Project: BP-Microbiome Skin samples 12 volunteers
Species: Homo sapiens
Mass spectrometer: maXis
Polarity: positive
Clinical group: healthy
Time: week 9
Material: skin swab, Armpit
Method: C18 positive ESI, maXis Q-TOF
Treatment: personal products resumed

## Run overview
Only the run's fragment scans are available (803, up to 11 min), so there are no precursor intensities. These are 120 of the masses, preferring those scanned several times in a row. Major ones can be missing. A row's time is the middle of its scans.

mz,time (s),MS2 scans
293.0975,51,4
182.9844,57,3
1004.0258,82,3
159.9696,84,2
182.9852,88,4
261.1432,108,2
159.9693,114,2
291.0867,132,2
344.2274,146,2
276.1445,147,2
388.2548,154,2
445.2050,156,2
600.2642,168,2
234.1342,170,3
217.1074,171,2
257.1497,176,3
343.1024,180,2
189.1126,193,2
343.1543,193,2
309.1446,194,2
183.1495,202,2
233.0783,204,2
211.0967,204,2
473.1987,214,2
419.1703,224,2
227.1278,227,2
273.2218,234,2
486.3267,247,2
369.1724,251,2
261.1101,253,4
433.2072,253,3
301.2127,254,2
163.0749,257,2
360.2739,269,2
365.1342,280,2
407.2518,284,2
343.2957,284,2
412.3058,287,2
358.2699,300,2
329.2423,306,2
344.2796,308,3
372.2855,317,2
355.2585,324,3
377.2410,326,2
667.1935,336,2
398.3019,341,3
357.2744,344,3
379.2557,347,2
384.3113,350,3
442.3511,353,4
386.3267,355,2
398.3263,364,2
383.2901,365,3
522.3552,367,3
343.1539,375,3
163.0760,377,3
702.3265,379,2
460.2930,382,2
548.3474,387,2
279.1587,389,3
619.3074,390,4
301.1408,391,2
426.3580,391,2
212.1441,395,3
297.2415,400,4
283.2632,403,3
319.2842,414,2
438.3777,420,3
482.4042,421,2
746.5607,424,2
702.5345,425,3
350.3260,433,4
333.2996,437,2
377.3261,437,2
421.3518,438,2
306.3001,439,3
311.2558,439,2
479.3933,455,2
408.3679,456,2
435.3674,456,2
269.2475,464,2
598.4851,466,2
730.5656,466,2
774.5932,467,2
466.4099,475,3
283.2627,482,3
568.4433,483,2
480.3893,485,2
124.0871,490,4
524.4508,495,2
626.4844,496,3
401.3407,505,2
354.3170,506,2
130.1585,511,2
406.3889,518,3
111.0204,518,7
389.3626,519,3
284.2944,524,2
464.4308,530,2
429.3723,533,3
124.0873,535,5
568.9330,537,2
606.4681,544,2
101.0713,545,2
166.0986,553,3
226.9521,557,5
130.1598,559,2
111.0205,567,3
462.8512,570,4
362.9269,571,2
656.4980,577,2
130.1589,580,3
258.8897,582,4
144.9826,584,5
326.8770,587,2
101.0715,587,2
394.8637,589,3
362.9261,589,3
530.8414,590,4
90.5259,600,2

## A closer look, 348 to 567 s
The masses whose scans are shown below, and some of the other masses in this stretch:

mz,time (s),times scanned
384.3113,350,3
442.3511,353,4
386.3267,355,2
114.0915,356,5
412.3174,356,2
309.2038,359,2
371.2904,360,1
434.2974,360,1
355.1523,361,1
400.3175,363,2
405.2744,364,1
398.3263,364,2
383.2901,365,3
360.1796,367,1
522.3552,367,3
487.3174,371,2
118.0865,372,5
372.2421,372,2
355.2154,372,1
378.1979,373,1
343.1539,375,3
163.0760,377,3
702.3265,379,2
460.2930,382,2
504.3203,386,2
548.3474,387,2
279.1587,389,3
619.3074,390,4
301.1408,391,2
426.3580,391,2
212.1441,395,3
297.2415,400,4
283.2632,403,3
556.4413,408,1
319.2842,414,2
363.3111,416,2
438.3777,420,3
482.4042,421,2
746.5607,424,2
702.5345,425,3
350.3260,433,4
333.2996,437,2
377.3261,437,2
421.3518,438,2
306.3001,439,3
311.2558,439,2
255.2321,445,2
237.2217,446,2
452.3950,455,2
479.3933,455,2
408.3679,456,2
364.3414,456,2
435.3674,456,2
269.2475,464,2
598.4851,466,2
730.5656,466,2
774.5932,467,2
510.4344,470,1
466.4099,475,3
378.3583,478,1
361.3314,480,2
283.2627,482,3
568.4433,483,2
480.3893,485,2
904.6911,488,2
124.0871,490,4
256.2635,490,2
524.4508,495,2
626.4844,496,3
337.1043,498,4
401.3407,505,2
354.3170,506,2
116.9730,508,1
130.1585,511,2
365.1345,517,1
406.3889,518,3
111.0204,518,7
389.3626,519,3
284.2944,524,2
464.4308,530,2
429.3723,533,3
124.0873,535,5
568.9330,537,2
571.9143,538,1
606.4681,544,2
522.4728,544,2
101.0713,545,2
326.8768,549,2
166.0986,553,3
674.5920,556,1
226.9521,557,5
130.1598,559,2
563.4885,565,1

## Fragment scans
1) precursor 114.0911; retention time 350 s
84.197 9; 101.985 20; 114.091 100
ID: Composition C6H12NO+; not identified further. This scan alone may not settle the call.

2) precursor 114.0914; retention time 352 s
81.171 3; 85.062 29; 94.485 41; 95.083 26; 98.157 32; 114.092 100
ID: Composition C6H12NO+; not identified further. Some main peaks are unassigned, so the spectrum may be mixed.

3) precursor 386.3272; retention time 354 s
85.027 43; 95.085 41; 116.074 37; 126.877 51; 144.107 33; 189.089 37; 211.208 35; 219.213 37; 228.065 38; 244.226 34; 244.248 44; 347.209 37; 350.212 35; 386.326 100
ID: Ion formula probably C22H44NO4+. This scan alone may not settle the call. Some main peaks are unassigned, so the spectrum may be mixed.

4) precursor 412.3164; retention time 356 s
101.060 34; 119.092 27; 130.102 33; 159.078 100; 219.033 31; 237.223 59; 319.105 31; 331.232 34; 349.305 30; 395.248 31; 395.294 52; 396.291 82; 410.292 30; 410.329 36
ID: Ion formula probably C22H42N3O4+. This scan alone may not settle the call.

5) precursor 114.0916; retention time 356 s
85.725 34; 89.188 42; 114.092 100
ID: Ion formula probably C6H12NO+. This scan alone may not settle the call.

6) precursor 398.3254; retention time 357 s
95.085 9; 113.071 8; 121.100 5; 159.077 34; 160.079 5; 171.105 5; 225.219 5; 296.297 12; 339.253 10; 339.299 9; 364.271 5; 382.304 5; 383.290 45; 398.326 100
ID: Ion formula probably C23H44NO4+. This scan alone may not settle the call.

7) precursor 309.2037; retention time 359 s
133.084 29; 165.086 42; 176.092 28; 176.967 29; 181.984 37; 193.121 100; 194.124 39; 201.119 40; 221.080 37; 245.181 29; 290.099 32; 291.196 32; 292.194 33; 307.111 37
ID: Ion formula probably C18H29O4+. This scan alone may not settle the call. Some main peaks are unassigned, so the spectrum may be mixed.

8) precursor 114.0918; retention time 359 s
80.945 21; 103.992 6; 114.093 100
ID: Composition C6H12NO+; not identified further. This scan alone may not settle the call.

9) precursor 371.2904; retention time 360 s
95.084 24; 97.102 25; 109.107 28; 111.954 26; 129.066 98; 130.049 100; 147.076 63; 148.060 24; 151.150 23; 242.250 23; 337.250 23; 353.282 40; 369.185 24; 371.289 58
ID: Composition C20H39N2O4+; not identified further.
Peaks: 371.289: C20H39N2O4+ (precursor) | 353.282: C20H37N2O3+ | 337.250: C19H33N2O3+ | 148.060: C5H10NO4+ | 147.076: C5H11N2O3+ | 130.049: C5H8NO3+ | 129.066: C5H9N2O2+ | 97.102: C7H13+ | 95.084: C7H11+

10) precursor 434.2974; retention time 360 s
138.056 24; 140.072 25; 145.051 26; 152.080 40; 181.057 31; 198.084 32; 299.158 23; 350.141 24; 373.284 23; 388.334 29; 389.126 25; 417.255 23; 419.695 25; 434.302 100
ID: Ion formula probably C22H41N3NaO4+. Another ion of the same compound would help confirm this.

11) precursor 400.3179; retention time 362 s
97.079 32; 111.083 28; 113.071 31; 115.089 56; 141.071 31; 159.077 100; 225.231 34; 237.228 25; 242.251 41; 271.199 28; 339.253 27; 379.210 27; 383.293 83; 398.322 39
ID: Mass differences fit NH3 to 383.293. Small ions: 113.071 C5H9N2O+.

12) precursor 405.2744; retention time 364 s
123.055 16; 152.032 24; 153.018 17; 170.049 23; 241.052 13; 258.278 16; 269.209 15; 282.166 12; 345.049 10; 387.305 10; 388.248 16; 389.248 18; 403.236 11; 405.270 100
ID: C21H38N2NaO4+; most likely C21H38N2O4 as [M+Na]+. No structure assigned. Another ion of the same compound would help confirm this.
Peaks: 405.270: C21H38N2NaO4+ (precursor) | 388.248: C21H35NNaO4+ | 282.166: C13H25NNaO4+ | 258.278: C16H36NO+ | 153.018: C7H5O4+ | 152.032: C5H7NNaO3+ | 123.055: C6H7N2O+

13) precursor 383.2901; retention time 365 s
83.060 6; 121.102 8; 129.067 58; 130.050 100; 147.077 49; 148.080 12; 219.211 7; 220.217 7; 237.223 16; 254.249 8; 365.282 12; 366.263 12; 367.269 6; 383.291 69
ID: Comes out with scan 12, and together they fit one molecule, C21H38N2O4, as [M+Na]+ there and [M+H]+ here. Probably FA 16:1 amide of glutamine, C21H38N2O4, as [M+H]+. This scan alone may not settle the call.
Peaks: 383.291: C21H39N2O4+ (precursor) | 366.263: C21H36NO4+ | 365.282: C21H37N2O3+ | 254.249: C16H32NO+ | 219.211: C16H27+ | 147.077: C5H11N2O3+ | 130.050: C5H8NO3+ | 129.067: C5H9N2O2+ | 121.102: C9H13+ | 83.060: C4H7N2+

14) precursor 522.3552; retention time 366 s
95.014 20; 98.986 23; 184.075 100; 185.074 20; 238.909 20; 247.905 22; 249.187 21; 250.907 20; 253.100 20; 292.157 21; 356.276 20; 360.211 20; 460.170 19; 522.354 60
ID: Composition C26H53NO7P+; not identified further. This scan alone may not settle the call.

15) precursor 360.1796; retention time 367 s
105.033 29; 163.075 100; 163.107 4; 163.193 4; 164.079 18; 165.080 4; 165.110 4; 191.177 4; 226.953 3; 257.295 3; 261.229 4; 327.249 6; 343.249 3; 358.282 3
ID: Composition C20H26NO5+; not identified further. This scan alone may not settle the call.
Peaks: 163.075: C10H11O2+ | 105.033: C7H5O+

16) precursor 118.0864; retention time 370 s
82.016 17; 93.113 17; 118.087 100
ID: Ion formula probably C5H12NO2+. This scan alone may not settle the call.

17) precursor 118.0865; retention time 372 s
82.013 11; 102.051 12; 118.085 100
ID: Ion formula probably C5H12NO2+. This scan alone may not settle the call.

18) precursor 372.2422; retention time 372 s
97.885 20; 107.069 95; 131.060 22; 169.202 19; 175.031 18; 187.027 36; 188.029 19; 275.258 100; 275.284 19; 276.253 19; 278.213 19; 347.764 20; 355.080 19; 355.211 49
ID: Composition C16H38NO6S+; not identified further. This scan alone may not settle the call.

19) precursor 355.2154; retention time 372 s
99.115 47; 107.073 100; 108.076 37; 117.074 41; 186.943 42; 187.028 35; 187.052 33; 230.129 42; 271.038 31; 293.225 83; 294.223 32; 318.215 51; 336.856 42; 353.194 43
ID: Ion formula probably C16H35O6S+. This scan alone may not settle the call. Some main peaks are unassigned, so the spectrum may be mixed.

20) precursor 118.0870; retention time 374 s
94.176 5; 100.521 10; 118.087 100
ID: Composition C5H12NO2+; not identified further. This scan alone may not settle the call.

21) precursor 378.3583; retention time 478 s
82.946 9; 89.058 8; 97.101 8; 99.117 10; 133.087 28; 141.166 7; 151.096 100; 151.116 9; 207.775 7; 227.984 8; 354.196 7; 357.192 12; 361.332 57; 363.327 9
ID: C21H48NO4+; most likely C21H44O4 as [M+NH4]+. No structure assigned.
Chance of each structure for C21H44O4 [M+NH4]+: 0.23 2-[2-(2-pentadecoxyethoxy)ethoxy]ethanol, CCCCCCCCCCCCCCCOCCOCCOCCO | 0.04 CC(C)CCCCCCCCCCCCOCCOCCOCCO (in silico) | 0.73 other
Peaks: 361.332: C21H45O4+ | 151.096: C6H15O4+ | 99.117: C7H15+ | 97.101: C7H13+

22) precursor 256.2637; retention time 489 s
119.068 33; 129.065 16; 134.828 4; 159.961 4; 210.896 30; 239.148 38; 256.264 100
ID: Ion formula probably C16H34NO+.

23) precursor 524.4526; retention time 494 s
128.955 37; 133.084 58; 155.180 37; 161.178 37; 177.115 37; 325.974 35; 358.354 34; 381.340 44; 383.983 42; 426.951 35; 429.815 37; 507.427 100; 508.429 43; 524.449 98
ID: Composition C28H62NO7+; not identified further. This scan alone may not settle the call. Some main peaks are unassigned, so the spectrum may be mixed.

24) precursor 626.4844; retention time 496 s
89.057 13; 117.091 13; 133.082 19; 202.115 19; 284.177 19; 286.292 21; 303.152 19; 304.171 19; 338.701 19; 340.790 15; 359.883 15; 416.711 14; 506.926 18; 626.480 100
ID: Ion formula probably C32H68NO10+. The call may need more than this one scan. Some main peaks are unassigned, so the spectrum may be mixed.

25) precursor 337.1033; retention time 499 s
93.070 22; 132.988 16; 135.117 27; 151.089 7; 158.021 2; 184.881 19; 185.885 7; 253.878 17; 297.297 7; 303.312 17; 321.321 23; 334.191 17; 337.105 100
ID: Small ions: 135.117 C10H15+, 93.070 C7H9+.

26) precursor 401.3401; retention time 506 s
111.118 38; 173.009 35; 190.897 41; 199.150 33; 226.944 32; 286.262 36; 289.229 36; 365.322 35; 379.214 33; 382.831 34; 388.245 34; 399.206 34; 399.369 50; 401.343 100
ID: Ion formula probably C27H45O2+. This scan alone may not settle the call. Some main peaks are unassigned, so the spectrum may be mixed.

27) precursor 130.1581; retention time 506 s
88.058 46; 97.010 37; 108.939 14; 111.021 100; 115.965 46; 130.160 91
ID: Ion formula probably C8H20N+. This scan alone may not settle the call. Some main peaks are unassigned, so the spectrum may be mixed.

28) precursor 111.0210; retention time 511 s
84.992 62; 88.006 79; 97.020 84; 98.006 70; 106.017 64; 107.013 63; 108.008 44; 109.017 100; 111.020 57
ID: Ion formula probably C2H8O3P+. This scan alone may not settle the call. Some main peaks are unassigned, so the spectrum may be mixed.

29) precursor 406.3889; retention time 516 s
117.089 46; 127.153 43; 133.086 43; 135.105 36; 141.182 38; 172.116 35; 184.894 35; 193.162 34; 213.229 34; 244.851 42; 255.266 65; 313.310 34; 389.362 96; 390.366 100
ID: Composition C23H52NO4+; not identified further. This scan alone may not settle the call. Some main peaks are unassigned, so the spectrum may be mixed.

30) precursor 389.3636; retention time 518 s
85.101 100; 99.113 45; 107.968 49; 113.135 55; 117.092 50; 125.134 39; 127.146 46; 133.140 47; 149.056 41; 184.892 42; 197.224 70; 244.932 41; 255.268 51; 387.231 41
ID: Ion formula probably C23H49O4+. Another ion of the same compound would help confirm this. Some main peaks are unassigned, so the spectrum may be mixed.

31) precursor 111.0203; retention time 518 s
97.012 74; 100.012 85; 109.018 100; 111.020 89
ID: Ion formula probably C2H8O3P+. This scan alone may not settle the call. Some main peaks are unassigned, so the spectrum may be mixed.

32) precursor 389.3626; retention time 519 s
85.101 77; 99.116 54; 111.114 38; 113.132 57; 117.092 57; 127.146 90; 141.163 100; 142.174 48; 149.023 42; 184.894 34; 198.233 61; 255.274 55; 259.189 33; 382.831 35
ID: Ion formula probably C23H49O4+. Another ion of the same compound would help confirm this. Some main peaks are unassigned, so the spectrum may be mixed.

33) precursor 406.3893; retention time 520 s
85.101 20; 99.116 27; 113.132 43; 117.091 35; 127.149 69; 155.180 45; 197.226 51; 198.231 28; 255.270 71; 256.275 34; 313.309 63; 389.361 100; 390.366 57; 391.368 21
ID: C23H52NO4+; most likely C23H48O4 as [M+NH4]+. No structure assigned.
Chance of each structure for C23H48O4 [M+NH4]+: 0.34 CCCCCCCCCCCCCCOCC(C)OCC(C)OCC(C)O | 0.06 2-[2-(2-tetradecoxypropoxy)propoxy]propan-1-ol, CCCCCCCCCCCCCCOC(C)COC(C)COC(C)CO | 0.60 other
Peaks: 389.361: C23H49O4+ | 313.309: C20H41O2+ | 197.226: C14H29+ | 155.180: C11H23+ | 127.149: C9H19+ | 117.091: C6H13O2+ | 113.132: C8H17+ | 99.116: C7H15+ | 85.101: C6H13+

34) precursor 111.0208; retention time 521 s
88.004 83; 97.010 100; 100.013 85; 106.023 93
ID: Ion formula probably C2H8O3P+. This scan alone may not settle the call. Some main peaks are unassigned, so the spectrum may be mixed.

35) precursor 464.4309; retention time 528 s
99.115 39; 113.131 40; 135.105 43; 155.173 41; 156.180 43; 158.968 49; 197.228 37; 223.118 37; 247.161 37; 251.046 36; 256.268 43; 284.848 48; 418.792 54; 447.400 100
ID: Ion formula probably C26H58NO5+. This scan alone may not settle the call. Some main peaks are unassigned, so the spectrum may be mixed.

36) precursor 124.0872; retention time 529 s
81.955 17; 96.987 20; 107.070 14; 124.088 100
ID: Composition C6H10N3+; not identified further. This scan alone may not settle the call.

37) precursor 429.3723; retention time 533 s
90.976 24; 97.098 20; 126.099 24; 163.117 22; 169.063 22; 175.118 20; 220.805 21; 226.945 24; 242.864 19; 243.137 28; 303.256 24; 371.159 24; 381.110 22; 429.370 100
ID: Ion formula probably C29H49O2+. This scan alone may not settle the call. Some main peaks are unassigned, so the spectrum may be mixed.

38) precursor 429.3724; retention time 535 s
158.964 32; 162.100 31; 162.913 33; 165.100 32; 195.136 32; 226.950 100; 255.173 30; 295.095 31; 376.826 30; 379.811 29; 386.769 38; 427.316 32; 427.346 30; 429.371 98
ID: Ion formula probably C29H49O2+. This scan alone may not settle the call. Some main peaks are unassigned, so the spectrum may be mixed.

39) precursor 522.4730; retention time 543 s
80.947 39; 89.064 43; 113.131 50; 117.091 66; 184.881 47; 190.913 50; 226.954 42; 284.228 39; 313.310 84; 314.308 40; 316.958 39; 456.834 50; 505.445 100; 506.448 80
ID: Mass differences fit NH3 to 505.445. Small ions: 113.131 C8H17+.

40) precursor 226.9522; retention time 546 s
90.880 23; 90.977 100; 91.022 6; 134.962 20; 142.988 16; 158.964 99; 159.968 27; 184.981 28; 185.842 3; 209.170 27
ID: Likely salt cluster ion.

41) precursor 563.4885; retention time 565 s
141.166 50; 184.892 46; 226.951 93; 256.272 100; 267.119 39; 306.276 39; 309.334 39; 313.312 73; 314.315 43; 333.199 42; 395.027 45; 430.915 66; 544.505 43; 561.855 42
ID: Ion formula probably C32H67O7+. Another ion of the same compound would help confirm this. Some main peaks are unassigned, so the spectrum may be mixed.

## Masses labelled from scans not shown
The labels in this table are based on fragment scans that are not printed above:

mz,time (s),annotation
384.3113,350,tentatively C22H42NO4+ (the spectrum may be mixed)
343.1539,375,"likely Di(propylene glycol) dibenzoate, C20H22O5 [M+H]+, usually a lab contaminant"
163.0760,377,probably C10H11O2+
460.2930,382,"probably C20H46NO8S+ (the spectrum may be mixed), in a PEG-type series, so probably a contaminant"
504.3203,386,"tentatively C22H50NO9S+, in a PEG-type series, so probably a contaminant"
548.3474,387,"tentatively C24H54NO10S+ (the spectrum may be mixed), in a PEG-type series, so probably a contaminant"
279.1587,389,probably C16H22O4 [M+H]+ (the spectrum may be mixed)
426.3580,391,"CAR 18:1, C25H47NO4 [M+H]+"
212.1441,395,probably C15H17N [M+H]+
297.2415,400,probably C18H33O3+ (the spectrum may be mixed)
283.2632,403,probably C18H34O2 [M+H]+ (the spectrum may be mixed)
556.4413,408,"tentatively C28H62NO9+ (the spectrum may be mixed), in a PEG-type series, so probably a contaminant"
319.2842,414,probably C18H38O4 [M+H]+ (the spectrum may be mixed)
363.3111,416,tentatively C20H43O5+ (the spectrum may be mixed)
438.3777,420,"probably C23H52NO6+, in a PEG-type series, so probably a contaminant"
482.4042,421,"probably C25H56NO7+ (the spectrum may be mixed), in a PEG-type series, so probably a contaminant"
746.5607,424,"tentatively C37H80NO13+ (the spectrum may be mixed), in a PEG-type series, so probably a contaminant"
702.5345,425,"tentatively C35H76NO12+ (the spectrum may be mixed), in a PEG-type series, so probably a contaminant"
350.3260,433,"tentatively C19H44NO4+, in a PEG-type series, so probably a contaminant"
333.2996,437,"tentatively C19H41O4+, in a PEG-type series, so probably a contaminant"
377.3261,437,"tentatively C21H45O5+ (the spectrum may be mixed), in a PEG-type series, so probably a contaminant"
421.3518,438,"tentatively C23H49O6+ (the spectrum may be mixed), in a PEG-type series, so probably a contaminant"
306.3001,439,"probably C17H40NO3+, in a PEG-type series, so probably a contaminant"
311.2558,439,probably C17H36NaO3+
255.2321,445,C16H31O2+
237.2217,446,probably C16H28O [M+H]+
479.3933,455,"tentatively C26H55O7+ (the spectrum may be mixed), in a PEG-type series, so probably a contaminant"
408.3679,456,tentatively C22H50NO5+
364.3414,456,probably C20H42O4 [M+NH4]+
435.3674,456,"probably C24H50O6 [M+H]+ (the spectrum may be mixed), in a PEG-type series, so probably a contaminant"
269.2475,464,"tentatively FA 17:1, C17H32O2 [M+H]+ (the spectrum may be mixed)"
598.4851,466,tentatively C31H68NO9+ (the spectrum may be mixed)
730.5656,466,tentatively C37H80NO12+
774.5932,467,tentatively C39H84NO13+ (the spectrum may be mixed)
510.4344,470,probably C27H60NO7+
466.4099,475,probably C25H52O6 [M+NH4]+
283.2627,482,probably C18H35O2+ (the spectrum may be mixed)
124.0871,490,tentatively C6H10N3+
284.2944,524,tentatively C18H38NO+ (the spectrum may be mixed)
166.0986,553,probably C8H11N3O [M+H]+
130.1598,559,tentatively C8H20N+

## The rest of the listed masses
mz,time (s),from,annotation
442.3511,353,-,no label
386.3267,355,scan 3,tentatively C22H44NO4+ (the spectrum may be mixed)
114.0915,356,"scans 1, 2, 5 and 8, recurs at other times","probably C6H12NO+ (perhaps background, or a peak's tail)"
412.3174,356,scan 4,tentatively C22H42N3O4+
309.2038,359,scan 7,tentatively C18H29O4+ (the spectrum may be mixed)
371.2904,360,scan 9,C20H39N2O4+
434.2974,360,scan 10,tentatively C22H41N3NaO4+
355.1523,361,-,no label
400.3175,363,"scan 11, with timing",probably [M+NH4]+ of the molecule that gives 383.2901 (likely FA 16:1 amide of glutamine)
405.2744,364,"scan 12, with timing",probably [M+Na]+ of the molecule that gives 383.2901 (likely FA 16:1 amide of glutamine)
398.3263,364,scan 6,tentatively C23H44NO4+
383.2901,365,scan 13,"likely FA 16:1 amide of glutamine, C21H38N2O4 [M+H]+"
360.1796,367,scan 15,probably C20H26NO5+
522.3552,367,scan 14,probably C26H53NO7P+
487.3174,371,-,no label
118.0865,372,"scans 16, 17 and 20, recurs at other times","tentatively C5H12NO2+ (perhaps background, or a peak's tail)"
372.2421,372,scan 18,"probably C16H38NO6S+, in a PEG-type series, so probably a contaminant"
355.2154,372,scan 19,tentatively C16H35O6S+ (the spectrum may be mixed)
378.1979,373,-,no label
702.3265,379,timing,"probably [2M+NH4]+ of the molecule that gives 343.1539 (likely Di(propylene glycol) dibenzoate), usually a lab contaminant"
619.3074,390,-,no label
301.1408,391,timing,probably [M+Na]+ of the molecule that gives 279.1587 (C16H22O4)
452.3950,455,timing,"probably [M+NH4]+ of the molecule that gives 435.3674 (C24H50O6), in a PEG-type series, so probably a contaminant"
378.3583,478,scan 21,probably C21H44O4 [M+NH4]+
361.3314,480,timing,probably [M+H]+ of the molecule that gives 378.3583 (C21H44O4)
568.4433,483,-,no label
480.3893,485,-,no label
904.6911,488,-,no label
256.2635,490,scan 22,tentatively C16H34NO+
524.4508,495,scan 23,probably C28H62NO7+ (the spectrum may be mixed)
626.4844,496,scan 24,"tentatively C32H68NO10+ (the spectrum may be mixed), in a PEG-type series, so probably a contaminant"
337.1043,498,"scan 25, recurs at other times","no label (perhaps background, or a peak's tail)"
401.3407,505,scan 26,tentatively C27H45O2+ (the spectrum may be mixed)
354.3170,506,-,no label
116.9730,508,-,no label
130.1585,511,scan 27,tentatively C8H20N+ (the spectrum may be mixed)
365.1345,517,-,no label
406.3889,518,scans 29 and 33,probably C23H48O4 [M+NH4]+
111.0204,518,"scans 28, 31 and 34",tentatively C2H8O3P+ (the spectrum may be mixed)
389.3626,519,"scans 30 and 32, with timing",probably [M+H]+ of the molecule that gives 406.3889 (C23H48O4)
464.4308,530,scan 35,tentatively C26H58NO5+ (the spectrum may be mixed)
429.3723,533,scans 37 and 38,tentatively C29H49O2+ (the spectrum may be mixed)
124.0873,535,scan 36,probably C6H10N3+
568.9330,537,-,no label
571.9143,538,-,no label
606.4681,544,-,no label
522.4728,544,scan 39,no label
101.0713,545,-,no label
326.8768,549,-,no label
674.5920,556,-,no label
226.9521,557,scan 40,probably a salt cluster ion
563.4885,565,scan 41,tentatively C32H67O7+ (the spectrum may be mixed)

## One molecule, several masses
- At 365 s, 3 masses probably come from one molecule, likely FA 16:1 amide of glutamine (C21H38N2O4): 383.2901 [M+H]+, 405.2744 [M+Na]+ and 400.3175 [M+NH4]+.
- At 375 s, 2 masses probably come from one molecule, likely Di(propylene glycol) dibenzoate (C20H22O5), usually a lab contaminant: 343.1539 [M+H]+ and 702.3265 [2M+NH4]+.
- At 389 s, 2 masses probably come from one molecule, C16H22O4: 279.1587 [M+H]+ and 301.1408 [M+Na]+.
- At 456 s, 2 masses probably come from one molecule, C24H50O6, in a PEG-type series, so probably a contaminant: 435.3674 [M+H]+ and 452.3950 [M+NH4]+.
- At 478 s, 2 masses probably come from one molecule, C21H44O4: 378.3583 [M+NH4]+ and 361.3314 [M+H]+.
- At 518 s, 2 masses probably come from one molecule, C23H48O4: 406.3889 [M+NH4]+ and 389.3626 [M+H]+.